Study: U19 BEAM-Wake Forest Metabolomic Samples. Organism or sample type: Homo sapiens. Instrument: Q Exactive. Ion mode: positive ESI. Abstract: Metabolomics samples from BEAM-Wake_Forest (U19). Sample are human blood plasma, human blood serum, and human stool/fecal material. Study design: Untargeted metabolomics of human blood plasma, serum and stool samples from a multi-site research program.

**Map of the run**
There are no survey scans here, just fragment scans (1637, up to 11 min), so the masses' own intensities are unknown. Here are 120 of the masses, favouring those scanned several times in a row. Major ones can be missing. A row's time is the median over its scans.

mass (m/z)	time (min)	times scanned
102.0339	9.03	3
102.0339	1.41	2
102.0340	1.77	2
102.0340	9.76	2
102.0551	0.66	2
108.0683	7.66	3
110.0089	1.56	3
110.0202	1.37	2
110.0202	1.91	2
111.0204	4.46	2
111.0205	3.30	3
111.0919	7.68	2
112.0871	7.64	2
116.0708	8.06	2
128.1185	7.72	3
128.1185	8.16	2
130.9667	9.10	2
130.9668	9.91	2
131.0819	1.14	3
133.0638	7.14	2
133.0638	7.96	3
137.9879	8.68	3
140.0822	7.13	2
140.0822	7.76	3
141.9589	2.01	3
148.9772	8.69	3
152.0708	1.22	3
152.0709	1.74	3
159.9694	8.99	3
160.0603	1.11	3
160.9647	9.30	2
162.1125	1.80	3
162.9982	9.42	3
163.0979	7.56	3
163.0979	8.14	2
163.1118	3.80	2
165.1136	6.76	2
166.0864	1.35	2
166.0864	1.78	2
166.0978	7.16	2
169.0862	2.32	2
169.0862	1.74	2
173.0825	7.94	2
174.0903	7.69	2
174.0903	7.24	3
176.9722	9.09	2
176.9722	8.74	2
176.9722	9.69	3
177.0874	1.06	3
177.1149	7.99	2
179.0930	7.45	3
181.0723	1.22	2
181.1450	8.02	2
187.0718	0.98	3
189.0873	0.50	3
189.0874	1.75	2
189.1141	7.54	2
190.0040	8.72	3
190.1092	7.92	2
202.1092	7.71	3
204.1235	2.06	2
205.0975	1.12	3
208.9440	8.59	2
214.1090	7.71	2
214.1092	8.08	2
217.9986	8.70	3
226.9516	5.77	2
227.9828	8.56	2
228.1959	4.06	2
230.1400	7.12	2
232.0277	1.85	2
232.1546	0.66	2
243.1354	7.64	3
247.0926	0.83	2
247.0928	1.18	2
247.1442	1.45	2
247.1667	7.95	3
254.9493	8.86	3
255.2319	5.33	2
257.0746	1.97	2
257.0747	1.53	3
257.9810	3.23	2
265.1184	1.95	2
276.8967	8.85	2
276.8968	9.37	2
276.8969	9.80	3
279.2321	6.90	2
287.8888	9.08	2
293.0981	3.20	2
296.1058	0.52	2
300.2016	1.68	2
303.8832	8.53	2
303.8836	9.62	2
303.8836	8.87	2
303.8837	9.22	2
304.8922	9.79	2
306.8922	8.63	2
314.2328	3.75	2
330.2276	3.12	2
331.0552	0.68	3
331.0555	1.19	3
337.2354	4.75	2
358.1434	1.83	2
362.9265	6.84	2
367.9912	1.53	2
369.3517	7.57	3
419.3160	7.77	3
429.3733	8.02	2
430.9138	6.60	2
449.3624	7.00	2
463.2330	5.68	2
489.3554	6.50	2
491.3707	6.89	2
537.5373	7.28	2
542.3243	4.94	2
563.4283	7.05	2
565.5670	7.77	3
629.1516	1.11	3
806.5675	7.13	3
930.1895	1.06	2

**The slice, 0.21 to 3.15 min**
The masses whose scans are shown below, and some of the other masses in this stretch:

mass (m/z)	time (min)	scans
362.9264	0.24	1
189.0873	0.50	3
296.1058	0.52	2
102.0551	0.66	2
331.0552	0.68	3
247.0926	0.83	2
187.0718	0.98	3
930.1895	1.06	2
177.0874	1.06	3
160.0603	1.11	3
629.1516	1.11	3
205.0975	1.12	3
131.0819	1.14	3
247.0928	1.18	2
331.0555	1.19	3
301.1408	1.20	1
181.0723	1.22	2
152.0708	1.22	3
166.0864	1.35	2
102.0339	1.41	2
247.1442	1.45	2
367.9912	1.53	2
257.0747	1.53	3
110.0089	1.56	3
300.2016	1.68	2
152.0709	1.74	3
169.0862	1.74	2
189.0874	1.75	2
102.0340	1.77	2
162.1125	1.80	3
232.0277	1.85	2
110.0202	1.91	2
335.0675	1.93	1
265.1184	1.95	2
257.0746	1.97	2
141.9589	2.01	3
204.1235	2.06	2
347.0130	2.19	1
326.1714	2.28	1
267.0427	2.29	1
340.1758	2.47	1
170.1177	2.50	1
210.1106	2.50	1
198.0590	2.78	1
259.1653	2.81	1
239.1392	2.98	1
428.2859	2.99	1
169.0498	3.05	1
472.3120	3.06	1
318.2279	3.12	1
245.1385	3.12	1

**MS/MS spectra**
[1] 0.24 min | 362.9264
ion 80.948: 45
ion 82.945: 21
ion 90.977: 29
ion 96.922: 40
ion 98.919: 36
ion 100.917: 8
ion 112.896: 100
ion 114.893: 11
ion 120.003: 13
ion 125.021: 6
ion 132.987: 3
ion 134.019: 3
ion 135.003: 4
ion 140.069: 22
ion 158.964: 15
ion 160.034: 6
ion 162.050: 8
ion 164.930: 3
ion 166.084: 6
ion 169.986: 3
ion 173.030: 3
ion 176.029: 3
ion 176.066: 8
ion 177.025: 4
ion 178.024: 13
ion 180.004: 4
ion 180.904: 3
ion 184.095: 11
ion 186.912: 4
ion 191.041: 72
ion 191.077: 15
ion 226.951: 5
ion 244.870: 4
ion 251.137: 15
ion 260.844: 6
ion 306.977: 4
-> Likely salt cluster ion. This scan alone may not settle the call.

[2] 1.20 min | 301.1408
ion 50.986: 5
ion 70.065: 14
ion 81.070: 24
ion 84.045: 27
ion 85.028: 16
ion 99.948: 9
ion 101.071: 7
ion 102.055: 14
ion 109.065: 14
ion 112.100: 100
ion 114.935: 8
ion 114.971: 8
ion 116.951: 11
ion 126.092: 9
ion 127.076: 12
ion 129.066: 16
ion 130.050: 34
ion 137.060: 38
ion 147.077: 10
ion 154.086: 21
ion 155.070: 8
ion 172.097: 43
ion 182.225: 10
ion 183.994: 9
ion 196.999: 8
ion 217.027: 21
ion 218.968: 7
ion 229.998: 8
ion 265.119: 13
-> C13H21N2O6+; most likely C13H20N2O6 as [M+H]+. No structure assigned.
Peaks: m/z 70.065 C4H8N+ | m/z 81.070 C6H9+ | m/z 84.045 C4H6NO+ | m/z 85.028 C4H5O2+ | m/z 101.071 C4H9N2O+ | m/z 102.055 C4H8NO2+ | m/z 109.065 C7H9O+ | m/z 126.092 C7H12NO+ | m/z 127.076 C7H11O2+ | m/z 129.066 C5H9N2O2+ | m/z 130.050 C5H8NO3+ | m/z 137.060 C8H9O2+ | m/z 147.077 C5H11N2O3+ | m/z 154.086 C8H12NO2+ | m/z 155.070 C8H11O3+ | m/z 172.097 C8H14NO3+ | m/z 265.119 C13H17N2O4+ (loss of 2 H2O)

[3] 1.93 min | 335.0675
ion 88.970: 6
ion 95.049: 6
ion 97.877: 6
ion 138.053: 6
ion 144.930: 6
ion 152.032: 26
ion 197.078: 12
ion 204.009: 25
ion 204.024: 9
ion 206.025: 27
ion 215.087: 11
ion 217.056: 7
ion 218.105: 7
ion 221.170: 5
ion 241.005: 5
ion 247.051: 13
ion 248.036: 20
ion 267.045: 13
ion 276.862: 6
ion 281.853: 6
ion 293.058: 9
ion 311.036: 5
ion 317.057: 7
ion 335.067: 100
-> Tentatively Acetaminophen mercapturate, CC(=O)Nc1ccc(O)c(SCC(NC(C)=O)C(=O)O)c1 (C13H16N2O5S, [M+Na]+). This scan alone may not settle the call.
Peaks: m/z 88.970 C2HO2S+ | m/z 95.049 C6H7O+ | m/z 138.053 C5H9NNaO2+ | m/z 152.032 C5H7NNaO3+ | m/z 204.009 C8H7NNaO2S+ | m/z 204.024 C11H8O2S+• | m/z 206.025 C8H9NNaO2S+ | m/z 215.087 C12H16NaS+ | m/z 217.056 C12H11NOS+• | m/z 218.105 C12H14N2O2+• | m/z 247.051 C10H12N2NaO2S+ (loss of C3H4O3) | m/z 248.036 C10H11NNaO3S+ (loss of C3H5NO2) | m/z 293.058 C11H14N2NaO4S+ (loss of C2H2O) | m/z 317.057 C13H14N2NaO4S+ (loss of H2O) | m/z 335.067 C13H16N2NaO5S+ (precursor)
Chance of each structure for C13H16N2O5S [M+Na]+: Acetaminophen mercapturate, CC(=O)Nc1ccc(O)c(SCC(NC(C)=O)C(=O)O)c1, p=62% | none of these, p=38%

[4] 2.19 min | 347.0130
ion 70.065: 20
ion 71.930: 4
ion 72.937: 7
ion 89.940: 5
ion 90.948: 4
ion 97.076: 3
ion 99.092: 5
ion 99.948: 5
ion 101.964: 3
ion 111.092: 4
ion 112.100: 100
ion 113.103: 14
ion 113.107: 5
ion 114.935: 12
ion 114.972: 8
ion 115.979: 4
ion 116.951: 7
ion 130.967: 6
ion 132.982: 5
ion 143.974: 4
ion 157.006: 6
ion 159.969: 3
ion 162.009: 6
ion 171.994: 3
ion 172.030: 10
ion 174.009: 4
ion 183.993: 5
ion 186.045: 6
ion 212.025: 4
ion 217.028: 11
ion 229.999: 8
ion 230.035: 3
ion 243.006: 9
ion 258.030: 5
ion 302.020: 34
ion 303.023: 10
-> Reads as iron adduct ion (FeC7H17NO11+).

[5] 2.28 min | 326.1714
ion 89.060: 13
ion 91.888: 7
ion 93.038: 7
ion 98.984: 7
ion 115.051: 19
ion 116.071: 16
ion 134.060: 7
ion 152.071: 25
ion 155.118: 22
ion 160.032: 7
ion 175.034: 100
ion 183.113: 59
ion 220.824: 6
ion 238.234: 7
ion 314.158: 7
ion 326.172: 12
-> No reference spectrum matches. Formula: undetermined. Low-mass fragments fit 155.118 C8H15N2O+, 152.071 C8H10NO2+, 116.071 C5H10NO2+, 115.051 C4H7N2O2+, 89.060 C4H9O2+.

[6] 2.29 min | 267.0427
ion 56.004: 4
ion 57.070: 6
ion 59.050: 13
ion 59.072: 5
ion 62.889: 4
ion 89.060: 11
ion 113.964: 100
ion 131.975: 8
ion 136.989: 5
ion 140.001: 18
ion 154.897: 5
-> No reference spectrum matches. Formula: undetermined. Low-mass fragments fit 59.050 C3H7O+, 57.070 C4H9+.

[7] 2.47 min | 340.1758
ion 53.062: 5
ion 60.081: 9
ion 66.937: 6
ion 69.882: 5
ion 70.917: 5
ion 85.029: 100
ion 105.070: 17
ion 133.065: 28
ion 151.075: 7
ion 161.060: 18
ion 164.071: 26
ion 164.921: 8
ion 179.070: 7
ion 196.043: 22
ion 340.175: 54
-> A weak lead: CAR 10:4;O2, C17H25NO6, [M+H]+.
Peaks: m/z 60.081 C3H10N+ | m/z 85.029 C4H5O2+ | m/z 105.070 C8H9+ | m/z 133.065 C9H9O+ | m/z 151.075 C9H11O2+ | m/z 161.060 C10H9O2+ | m/z 164.071 C9H10NO2+ | m/z 179.070 C10H11O3+ | m/z 340.175 C17H26NO6+ (precursor)

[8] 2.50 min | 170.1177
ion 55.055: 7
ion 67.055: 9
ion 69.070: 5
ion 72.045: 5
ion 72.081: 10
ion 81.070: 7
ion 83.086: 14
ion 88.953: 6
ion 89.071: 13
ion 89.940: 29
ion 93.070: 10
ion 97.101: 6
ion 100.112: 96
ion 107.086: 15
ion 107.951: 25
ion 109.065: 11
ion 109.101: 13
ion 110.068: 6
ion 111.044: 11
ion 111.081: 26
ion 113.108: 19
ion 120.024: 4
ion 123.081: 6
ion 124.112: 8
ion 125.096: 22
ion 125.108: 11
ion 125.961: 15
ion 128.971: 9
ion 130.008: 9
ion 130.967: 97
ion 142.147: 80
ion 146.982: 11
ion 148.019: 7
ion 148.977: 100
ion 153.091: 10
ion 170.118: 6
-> Best ion formula, uncertain: C9H16NO2+. This scan alone may not settle the call. Some main peaks are unassigned, so the spectrum may be mixed.

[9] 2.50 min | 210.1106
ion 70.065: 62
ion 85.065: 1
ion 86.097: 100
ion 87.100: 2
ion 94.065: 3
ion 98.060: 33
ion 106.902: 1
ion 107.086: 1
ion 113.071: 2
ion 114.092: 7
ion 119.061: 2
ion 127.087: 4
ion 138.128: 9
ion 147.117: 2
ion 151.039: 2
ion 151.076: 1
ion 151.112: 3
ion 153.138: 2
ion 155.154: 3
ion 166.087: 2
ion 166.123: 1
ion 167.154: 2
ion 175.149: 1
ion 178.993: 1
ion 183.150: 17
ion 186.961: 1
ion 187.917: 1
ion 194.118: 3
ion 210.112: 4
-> Best ion formula, uncertain: C9H17NNaO3+. This ion alone may not settle the call.
Peaks: m/z 70.065 C4H8N+ | m/z 86.097 C5H12N+ | m/z 98.060 C5H8NO+ | m/z 114.092 C6H12NO+ (loss of C3H5NaO2) | m/z 210.112 C9H17NNaO3+ (precursor)

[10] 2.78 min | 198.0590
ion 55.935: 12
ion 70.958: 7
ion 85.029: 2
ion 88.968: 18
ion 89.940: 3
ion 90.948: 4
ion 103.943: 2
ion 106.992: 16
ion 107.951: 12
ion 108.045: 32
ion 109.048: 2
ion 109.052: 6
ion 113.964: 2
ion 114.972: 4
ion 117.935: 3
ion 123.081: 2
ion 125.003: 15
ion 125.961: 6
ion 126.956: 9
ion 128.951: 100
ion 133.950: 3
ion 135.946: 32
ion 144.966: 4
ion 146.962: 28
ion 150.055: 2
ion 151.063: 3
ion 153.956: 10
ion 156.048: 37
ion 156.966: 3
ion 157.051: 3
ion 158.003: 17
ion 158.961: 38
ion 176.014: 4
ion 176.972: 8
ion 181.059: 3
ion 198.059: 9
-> Best ion formula, uncertain: C9H12NO2S+. Some main peaks are unassigned, so the spectrum may be mixed.

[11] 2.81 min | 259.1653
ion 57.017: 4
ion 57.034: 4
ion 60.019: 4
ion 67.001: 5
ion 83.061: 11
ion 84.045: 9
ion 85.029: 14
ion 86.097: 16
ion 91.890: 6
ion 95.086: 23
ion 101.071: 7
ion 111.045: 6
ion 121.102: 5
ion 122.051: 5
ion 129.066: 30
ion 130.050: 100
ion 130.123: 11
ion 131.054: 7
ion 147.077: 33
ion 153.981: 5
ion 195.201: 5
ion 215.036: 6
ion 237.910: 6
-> [M+H]+ of C12H22N2O4; a weak lead is 4-methylhexanoylglutamine, CCC(C)CCC(=O)NC(CCC(N)=O)C(=O)O or something close to it. Class: Carboxylic acids and derivatives.
Peaks: m/z 57.034 C3H5O+ | m/z 83.061 C4H7N2+ | m/z 84.045 C4H6NO+ | m/z 85.029 C4H5O2+ | m/z 86.097 C5H12N+ | m/z 95.086 C7H11+ | m/z 101.071 C4H9N2O+ | m/z 111.045 C6H7O2+ | m/z 121.102 C9H13+ | m/z 129.066 C5H9N2O2+ | m/z 130.050 C5H8NO3+ | m/z 130.123 C7H16NO+ | m/z 147.077 C5H11N2O3+

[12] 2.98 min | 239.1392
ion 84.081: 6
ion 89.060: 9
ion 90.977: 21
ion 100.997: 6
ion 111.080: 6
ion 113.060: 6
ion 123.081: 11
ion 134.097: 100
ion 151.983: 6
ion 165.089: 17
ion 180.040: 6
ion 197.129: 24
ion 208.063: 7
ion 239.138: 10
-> Best ion formula, uncertain: C12H19N2O3+.
Peaks: m/z 84.081 C5H10N+ | m/z 111.080 C7H11O+ | m/z 113.060 C6H9O2+ | m/z 123.081 C8H11O+ | m/z 134.097 C9H12N+ | m/z 197.129 C10H17N2O2+ (loss of C2H2O) | m/z 239.138 C12H19N2O3+ (precursor)
Chance of each structure for C12H18N2O3 [M+H]+: CC(=O)NC(CCCCn1cccc1)C(=O)O (in silico), p=17% | none of these, p=83%

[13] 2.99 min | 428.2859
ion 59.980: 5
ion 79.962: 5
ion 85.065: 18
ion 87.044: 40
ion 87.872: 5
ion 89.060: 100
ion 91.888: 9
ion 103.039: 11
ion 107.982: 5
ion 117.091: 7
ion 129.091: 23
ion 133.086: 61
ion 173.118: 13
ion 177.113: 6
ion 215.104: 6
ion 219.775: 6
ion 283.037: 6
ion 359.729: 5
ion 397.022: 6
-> Tentatively C=CCOCCOCCOCCOCCOCCOCCOCCOCCO (C19H38O9, [M+NH4]+). Class: Organooxygen compounds.
Peaks: m/z 85.065 C5H9O+ | m/z 87.044 C4H7O2+ | m/z 89.060 C4H9O2+ | m/z 103.039 C4H7O3+ | m/z 117.091 C6H13O2+ | m/z 129.091 C7H13O2+ | m/z 133.086 C6H13O3+ | m/z 173.118 C9H17O3+ | m/z 177.113 C8H17O4+
Chance of each structure for C19H38O9 [M+NH4]+: C=CCOCCOCCOCCOCCOCCOCCOCCOCCO, p=60% | C=C(C)OCCOCCOCCOCCOCCOCCOCCOCCO, p=5% | none of these, p=35%

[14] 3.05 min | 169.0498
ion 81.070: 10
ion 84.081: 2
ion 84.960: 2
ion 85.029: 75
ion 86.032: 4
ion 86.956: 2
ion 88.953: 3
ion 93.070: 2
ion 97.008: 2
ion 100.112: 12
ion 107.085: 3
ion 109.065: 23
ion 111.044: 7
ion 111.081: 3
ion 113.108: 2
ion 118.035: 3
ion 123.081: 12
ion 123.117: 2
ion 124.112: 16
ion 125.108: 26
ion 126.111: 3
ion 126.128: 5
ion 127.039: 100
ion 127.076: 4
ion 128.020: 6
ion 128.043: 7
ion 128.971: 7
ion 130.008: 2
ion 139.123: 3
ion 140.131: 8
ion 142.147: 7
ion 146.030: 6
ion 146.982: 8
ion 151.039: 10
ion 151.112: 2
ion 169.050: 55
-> Best ion formula, uncertain: C8H9O4+.
Peaks: m/z 81.070 C6H9+ (loss of C2O4) | m/z 85.029 C4H5O2+ (loss of C4H4O2) | m/z 111.044 C6H7O2+ (loss of C2H2O2) | m/z 127.039 C6H7O3+ (loss of C2H2O) | m/z 151.039 C8H7O3+ (loss of H2O) | m/z 169.050 C8H9O4+ (precursor)

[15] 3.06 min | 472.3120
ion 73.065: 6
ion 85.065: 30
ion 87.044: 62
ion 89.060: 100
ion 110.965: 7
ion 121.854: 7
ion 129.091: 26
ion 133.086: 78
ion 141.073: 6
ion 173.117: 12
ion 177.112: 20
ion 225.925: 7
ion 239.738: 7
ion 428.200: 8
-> Tentatively C=CCOCCOCCOCCOCCOCCOCCOCCOCCOCCO (C21H42O10, [M+NH4]+).
Peaks: m/z 73.065 C4H9O+ | m/z 85.065 C5H9O+ | m/z 87.044 C4H7O2+ | m/z 89.060 C4H9O2+ | m/z 129.091 C7H13O2+ | m/z 133.086 C6H13O3+ | m/z 173.117 C9H17O3+ | m/z 177.112 C8H17O4+
Chance of each structure for C21H42O10 [M+NH4]+: C=CCOCCOCCOCCOCCOCCOCCOCCOCCOCCO, p=61% | none of these, p=39%

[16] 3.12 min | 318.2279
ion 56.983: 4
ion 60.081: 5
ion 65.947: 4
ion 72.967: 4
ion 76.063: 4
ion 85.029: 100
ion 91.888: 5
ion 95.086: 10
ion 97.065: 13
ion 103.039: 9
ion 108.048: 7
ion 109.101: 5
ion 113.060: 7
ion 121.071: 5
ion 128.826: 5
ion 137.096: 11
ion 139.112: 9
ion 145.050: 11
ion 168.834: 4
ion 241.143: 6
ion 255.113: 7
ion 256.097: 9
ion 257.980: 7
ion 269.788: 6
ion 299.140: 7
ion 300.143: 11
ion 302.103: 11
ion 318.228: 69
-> Fragments are those of a acylcarnitine. Mass fits CAR 9:0;O, C16H31NO5, as [M+H]+.
Peaks: m/z 60.081 C3H10N+ | m/z 85.029 C4H5O2+ | m/z 95.086 C7H11+ | m/z 97.065 C6H9O+ | m/z 103.039 C4H7O3+ | m/z 109.101 C8H13+ | m/z 113.060 C6H9O2+ | m/z 137.096 C9H13O+ | m/z 139.112 C9H15O+ | m/z 145.050 C6H9O4+ | m/z 241.143 C13H21O4+ | m/z 318.228 C16H32NO5+ (precursor)

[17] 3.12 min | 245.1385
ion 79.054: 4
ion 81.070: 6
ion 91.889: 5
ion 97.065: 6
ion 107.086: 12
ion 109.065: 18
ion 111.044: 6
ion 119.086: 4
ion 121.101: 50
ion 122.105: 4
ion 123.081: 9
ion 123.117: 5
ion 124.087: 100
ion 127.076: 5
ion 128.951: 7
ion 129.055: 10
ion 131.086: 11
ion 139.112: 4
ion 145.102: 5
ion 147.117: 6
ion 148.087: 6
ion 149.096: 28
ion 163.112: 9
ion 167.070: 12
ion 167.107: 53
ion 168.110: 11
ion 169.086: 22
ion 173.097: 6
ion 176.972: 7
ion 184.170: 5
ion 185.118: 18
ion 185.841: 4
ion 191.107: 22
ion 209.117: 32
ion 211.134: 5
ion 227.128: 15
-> C12H21O5+; most likely C12H20O5 as [M+H]+. No structure assigned.
Peaks: m/z 79.054 C6H7+ | m/z 81.070 C6H9+ | m/z 97.065 C6H9O+ | m/z 107.086 C8H11+ | m/z 109.065 C7H9O+ | m/z 111.044 C6H7O2+ | m/z 119.086 C9H11+ | m/z 121.101 C9H13+ | m/z 123.081 C8H11O+ | m/z 123.117 C9H15+ | m/z 127.076 C7H11O2+ | m/z 129.055 C6H9O3+ | m/z 131.086 C10H11+ | m/z 139.112 C9H15O+ | m/z 145.102 C11H13+ | m/z 147.117 C11H15+ | m/z 149.096 C10H13O+ | m/z 163.112 C11H15O+ | m/z 167.070 C9H11O3+ | m/z 167.107 C10H15O2+ (loss of C2H6O3) | m/z 169.086 C9H13O3+ (loss of C3H8O2) | m/z 173.097 C12H13O+ | m/z 185.118 C10H17O3+ (loss of C2H4O2) | m/z 191.107 C12H15O2+ (loss of 3 H2O) | m/z 209.117 C12H17O3+ (loss of 2 H2O) | m/z 227.128 C12H19O4+ (loss of H2O)

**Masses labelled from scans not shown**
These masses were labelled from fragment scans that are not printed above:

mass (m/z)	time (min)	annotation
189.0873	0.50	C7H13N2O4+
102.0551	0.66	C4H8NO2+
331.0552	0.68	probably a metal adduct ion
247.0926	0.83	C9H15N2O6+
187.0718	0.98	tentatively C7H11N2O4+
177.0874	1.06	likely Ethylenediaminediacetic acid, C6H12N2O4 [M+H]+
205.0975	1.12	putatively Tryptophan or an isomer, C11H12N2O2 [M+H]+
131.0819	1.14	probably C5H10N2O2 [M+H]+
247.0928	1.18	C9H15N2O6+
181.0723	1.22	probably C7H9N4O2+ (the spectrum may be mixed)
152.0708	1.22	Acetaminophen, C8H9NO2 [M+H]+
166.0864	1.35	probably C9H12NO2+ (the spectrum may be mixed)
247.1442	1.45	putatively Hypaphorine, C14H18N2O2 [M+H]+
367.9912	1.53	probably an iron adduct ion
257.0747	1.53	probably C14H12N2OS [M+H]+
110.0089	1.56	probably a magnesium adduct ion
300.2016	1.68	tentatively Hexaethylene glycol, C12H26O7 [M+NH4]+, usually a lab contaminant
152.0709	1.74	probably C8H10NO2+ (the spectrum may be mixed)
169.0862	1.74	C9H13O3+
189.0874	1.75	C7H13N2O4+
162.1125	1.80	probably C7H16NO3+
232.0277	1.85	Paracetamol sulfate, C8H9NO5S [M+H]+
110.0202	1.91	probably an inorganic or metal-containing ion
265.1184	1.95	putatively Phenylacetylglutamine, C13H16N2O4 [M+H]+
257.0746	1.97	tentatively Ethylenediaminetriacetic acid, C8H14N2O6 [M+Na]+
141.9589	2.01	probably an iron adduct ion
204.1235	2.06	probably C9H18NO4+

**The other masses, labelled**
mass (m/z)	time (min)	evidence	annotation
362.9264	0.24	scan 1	probably a salt cluster ion
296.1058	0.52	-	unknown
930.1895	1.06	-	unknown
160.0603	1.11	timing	probably [M+H-NH3]+ of the molecule that gives 177.0874 (likely Ethylenediaminediacetic acid)
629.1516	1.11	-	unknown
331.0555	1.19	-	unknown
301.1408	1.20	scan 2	probably C13H20N2O6 [M+H]+
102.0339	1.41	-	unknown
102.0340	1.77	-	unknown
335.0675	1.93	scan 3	tentatively Acetaminophen mercapturate, C13H16N2O5S [M+Na]+
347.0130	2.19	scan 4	probably an iron adduct ion
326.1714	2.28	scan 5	unknown
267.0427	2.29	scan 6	unknown
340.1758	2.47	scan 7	tentatively CAR 10:4;O2, C17H25NO6 [M+H]+
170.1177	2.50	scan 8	tentatively C9H16NO2+ (the spectrum may be mixed)
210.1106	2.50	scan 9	tentatively C9H17NNaO3+
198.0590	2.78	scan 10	tentatively C9H12NO2S+ (the spectrum may be mixed)
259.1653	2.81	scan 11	tentatively 4-methylhexanoylglutamine or an isomer, C12H22N2O4 [M+H]+
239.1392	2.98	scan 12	tentatively C12H19N2O3+
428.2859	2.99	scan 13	tentatively C=CCOCCOCCOCCOCCOCCOCCOCCOCCO, C19H38O9 [M+NH4]+, usually a lab contaminant
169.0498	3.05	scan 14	tentatively C8H9O4+
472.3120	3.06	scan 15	tentatively C=CCOCCOCCOCCOCCOCCOCCOCCOCCOCCO, C21H42O10 [M+NH4]+, usually a lab contaminant
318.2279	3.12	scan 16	CAR 9:0;O, C16H31NO5 [M+H]+
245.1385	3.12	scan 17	probably C12H20O5 [M+H]+

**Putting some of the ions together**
- At 1.06 min, 2 masses probably come from one molecule, likely Ethylenediaminediacetic acid (C6H12N2O4): 177.0874 [M+H]+ and 160.0603 [M+H-NH3]+.